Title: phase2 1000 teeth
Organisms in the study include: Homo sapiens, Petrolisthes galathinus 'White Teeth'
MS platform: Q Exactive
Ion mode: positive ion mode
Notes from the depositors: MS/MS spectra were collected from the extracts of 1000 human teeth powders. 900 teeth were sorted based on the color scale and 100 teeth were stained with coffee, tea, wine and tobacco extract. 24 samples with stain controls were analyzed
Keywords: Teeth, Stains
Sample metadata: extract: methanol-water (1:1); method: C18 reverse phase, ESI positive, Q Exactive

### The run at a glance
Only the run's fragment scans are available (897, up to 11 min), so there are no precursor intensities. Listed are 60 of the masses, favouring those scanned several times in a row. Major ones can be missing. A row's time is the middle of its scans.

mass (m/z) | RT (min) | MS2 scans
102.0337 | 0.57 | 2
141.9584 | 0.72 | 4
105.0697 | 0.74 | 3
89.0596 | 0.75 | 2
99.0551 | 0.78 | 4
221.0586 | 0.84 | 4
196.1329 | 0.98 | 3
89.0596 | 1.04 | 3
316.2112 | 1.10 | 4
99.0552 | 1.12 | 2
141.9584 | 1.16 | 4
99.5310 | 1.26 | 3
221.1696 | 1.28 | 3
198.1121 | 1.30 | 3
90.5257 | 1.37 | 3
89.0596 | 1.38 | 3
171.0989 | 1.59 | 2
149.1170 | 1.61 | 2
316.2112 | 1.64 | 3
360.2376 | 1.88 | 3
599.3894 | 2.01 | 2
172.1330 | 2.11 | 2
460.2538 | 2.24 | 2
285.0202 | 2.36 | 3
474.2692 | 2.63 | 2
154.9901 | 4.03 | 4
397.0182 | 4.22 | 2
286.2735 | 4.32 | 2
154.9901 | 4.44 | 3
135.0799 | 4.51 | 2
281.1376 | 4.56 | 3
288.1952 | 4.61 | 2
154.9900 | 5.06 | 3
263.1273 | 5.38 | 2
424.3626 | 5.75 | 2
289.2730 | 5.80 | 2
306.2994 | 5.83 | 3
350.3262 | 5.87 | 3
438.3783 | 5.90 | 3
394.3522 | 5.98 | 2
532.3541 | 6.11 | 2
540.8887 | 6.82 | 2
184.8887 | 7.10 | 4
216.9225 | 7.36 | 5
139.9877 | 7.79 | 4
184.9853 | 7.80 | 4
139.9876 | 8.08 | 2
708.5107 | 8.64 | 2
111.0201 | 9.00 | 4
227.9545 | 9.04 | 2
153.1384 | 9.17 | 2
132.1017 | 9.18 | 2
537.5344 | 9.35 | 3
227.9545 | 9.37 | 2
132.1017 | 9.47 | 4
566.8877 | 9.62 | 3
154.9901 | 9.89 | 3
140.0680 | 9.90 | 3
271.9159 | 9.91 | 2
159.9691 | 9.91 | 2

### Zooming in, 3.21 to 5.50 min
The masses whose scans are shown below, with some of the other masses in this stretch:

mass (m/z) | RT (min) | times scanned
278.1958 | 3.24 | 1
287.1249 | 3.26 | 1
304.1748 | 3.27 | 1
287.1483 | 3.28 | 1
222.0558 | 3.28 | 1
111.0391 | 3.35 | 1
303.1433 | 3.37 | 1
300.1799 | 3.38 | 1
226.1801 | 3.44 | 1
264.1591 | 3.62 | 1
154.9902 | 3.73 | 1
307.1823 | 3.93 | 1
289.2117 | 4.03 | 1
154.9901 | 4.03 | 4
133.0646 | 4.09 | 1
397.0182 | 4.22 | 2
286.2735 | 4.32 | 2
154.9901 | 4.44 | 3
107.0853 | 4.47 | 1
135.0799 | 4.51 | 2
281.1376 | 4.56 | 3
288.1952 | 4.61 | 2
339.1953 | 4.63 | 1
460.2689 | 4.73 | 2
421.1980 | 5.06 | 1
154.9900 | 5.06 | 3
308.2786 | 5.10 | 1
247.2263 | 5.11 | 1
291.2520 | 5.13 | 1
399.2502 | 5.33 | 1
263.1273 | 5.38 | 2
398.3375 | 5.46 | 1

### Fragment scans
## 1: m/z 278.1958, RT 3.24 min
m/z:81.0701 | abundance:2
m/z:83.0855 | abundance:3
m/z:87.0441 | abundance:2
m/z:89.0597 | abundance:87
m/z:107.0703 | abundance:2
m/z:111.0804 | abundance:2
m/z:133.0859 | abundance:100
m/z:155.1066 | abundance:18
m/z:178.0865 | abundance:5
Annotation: Ion C13H28NO5+, likely [M+NH4]+ of C13H24O5; structure open.
Annotated peaks:
- 89.0597: C4H9O2+
- 133.0859: C6H13O3+

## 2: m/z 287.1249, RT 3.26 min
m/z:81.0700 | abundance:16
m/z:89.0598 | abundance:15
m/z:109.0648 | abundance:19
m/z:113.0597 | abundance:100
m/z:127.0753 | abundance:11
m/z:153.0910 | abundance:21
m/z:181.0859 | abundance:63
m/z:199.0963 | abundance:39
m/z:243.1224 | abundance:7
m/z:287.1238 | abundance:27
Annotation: Tentative composition C15H20NaO4+.
Annotated peaks:
- 81.0700: C6H9+
- 109.0648: C7H9O+
- 113.0597: C6H9O2+
- 127.0753: C7H11O2+
- 153.0910: C9H13O2+
- 181.0859: C10H13O3+
- 199.0963: C10H15O4+
- 287.1238: C15H20NaO4+ (precursor)

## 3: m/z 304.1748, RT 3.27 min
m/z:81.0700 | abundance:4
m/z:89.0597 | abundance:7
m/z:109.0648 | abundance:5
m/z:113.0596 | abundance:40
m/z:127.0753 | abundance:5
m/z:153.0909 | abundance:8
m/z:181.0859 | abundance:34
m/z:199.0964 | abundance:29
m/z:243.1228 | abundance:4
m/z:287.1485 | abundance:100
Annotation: Tentative composition C14H26NO6+.
Annotated peaks:
- 81.0700: C6H9+
- 89.0597: C4H9O2+
- 109.0648: C7H9O+
- 113.0596: C6H9O2+
- 127.0753: C7H11O2+
- 153.0909: C9H13O2+
- 199.0964: C10H15O4+
- 243.1228: C12H19O5+
- 287.1485: C14H23O6+

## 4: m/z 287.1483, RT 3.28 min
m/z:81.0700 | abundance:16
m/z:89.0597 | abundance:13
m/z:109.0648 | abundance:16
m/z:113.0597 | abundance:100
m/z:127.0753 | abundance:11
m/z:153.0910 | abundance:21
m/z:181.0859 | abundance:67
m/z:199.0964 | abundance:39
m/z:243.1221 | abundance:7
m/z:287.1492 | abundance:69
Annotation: Tentative composition C14H23O6+. The call may need more than this one scan.
Annotated peaks:
- 81.0700: C6H9+
- 89.0597: C4H9O2+
- 109.0648: C7H9O+
- 113.0597: C6H9O2+
- 127.0753: C7H11O2+
- 153.0910: C9H13O2+
- 181.0859: C10H13O3+
- 199.0964: C10H15O4+
- 243.1221: C12H19O5+
- 287.1492: C14H23O6+ (precursor)
Chance of each structure for C14H22O6 [M+H]+:
- 37% C=C(C)C(=O)OCCOCCOCCOC(=O)C(=C)C
- 63% other

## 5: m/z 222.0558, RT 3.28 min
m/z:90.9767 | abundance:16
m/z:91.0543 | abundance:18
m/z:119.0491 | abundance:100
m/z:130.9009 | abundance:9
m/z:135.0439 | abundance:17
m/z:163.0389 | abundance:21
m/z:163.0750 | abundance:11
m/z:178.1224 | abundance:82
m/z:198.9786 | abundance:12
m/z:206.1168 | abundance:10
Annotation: Tentative composition C9H13NNaO2S+. This ion alone may not settle the call.

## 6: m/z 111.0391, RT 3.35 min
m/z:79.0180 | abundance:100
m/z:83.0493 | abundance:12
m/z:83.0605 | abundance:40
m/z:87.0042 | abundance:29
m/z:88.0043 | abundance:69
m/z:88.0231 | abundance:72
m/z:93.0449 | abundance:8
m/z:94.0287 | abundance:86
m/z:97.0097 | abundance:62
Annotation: No confident formula. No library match.

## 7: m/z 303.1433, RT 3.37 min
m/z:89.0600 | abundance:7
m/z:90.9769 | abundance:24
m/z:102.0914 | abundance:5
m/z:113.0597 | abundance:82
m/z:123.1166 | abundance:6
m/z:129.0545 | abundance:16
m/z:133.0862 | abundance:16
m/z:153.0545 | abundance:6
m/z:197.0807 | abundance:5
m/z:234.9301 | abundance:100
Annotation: Ion C14H23O7+, likely [M+H]+ of C14H22O7; structure open. Much of the strong signal is not assigned to this ion.

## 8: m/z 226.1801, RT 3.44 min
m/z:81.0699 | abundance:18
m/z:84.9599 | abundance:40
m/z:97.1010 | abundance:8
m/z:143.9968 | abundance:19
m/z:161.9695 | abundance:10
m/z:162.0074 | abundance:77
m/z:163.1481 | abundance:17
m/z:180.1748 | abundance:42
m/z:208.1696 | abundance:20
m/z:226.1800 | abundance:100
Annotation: Tentative composition C13H24NO2+.

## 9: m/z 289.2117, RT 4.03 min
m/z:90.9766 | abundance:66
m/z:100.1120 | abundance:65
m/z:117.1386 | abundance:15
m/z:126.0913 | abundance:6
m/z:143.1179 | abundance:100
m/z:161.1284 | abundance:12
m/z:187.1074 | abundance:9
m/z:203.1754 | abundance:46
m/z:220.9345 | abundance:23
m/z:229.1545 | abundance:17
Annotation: Ion C14H29N2O4+, likely [M+H]+ of C14H28N2O4; structure open.
Annotated peaks:
- 100.1120: C6H14N+
- 117.1386: C6H17N2+
- 126.0913: C7H12NO+
- 143.1179: C7H15N2O+
- 161.1284: C7H17N2O2+
- 187.1074: C8H15N2O3+
- 203.1754: C10H23N2O2+
- 229.1545: C11H21N2O3+
Chance of each structure for C14H28N2O4 [M+H]+:
- 19% CC(C)OC(=O)NCCCCCCNC(=O)OC(C)C
- 81% other

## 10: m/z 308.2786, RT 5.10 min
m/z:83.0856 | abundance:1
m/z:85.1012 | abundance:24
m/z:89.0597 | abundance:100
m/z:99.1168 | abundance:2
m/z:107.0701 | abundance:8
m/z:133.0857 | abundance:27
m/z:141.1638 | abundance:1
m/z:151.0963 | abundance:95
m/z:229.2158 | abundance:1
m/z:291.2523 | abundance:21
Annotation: [M+NH4]+ of C16H34O4; a weak lead is 2-[2-(2-decoxyethoxy)ethoxy]ethanol, CCCCCCCCCCOCCOCCOCCO or something close to it.
Annotated peaks:
- 85.1012: C6H13+
- 107.0701: C4H11O3+
- 151.0963: C6H15O4+
- 291.2523: C16H35O4+

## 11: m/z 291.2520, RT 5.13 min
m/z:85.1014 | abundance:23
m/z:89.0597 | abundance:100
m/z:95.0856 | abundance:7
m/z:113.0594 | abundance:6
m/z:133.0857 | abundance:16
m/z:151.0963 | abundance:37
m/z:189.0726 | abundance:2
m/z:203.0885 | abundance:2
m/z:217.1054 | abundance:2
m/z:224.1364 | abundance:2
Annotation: Appears at about the same time as scan 10, and together they fit one molecule, C16H34O4, as [M+NH4]+ there and [M+H]+ here. So this ion is probably C16H35O4+.
Annotated peaks:
- 85.1014: C6H13+
- 95.0856: C7H11+
- 113.0594: C6H9O2+
- 151.0963: C6H15O4+

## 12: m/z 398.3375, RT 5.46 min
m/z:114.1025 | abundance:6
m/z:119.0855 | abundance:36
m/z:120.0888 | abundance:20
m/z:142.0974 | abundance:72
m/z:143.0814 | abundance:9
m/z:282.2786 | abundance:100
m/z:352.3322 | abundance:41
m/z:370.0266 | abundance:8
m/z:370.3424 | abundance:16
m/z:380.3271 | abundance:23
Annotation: Tentative composition C22H44N3O3+.
Annotated peaks:
- 114.1025: C5H12N3+
- 119.0855: C9H11+
- 142.0974: C6H12N3O+
- 143.0814: C6H11N2O2+
- 282.2786: C18H36NO+
- 352.3322: C21H42N3O+
- 370.3424: C21H44N3O2+
- 380.3271: C22H42N3O2+

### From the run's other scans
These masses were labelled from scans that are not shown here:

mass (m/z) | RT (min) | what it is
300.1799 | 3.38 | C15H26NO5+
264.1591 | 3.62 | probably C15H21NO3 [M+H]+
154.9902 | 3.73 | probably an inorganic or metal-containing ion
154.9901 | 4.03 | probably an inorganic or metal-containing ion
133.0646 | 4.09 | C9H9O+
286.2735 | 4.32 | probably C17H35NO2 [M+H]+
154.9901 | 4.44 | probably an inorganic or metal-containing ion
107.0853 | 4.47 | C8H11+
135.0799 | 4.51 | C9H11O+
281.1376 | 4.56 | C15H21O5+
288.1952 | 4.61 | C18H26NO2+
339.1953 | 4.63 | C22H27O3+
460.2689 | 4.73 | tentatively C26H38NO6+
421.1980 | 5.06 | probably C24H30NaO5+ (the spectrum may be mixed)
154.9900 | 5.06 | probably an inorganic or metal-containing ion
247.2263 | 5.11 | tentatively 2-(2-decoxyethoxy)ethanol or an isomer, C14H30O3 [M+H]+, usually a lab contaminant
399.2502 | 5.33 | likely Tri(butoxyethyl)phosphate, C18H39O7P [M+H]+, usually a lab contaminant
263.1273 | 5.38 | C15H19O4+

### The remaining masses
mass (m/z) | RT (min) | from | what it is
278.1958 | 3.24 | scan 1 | probably C13H24O5 [M+NH4]+
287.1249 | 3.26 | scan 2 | tentatively C15H20NaO4+
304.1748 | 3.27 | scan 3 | tentatively C14H26NO6+
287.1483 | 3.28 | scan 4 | tentatively C14H23O6+
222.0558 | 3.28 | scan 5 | tentatively C9H13NNaO2S+
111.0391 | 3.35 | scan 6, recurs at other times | unknown (perhaps background, or a peak's tail)
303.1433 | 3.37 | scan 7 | probably C14H22O7 [M+H]+ (the spectrum may be mixed)
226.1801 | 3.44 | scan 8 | tentatively C13H24NO2+
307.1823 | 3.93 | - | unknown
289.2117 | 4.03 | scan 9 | probably C14H28N2O4 [M+H]+
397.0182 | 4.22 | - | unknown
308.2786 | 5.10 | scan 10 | tentatively 2-[2-(2-decoxyethoxy)ethoxy]ethanol or an isomer, C16H34O4 [M+NH4]+, usually a lab contaminant
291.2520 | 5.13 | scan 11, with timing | probably [M+H]+ of the molecule that gives 308.2786 (tentatively 2-[2-(2-decoxyethoxy)ethoxy]ethanol or an isomer), usually a lab contaminant
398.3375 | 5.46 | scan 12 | tentatively C22H44N3O3+

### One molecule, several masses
- At 5.10 min, 2 masses probably come from one molecule, tentatively 2-[2-(2-decoxyethoxy)ethoxy]ethanol or an isomer (C16H34O4), usually a lab contaminant: 308.2786 [M+NH4]+ and 291.2520 [M+H]+.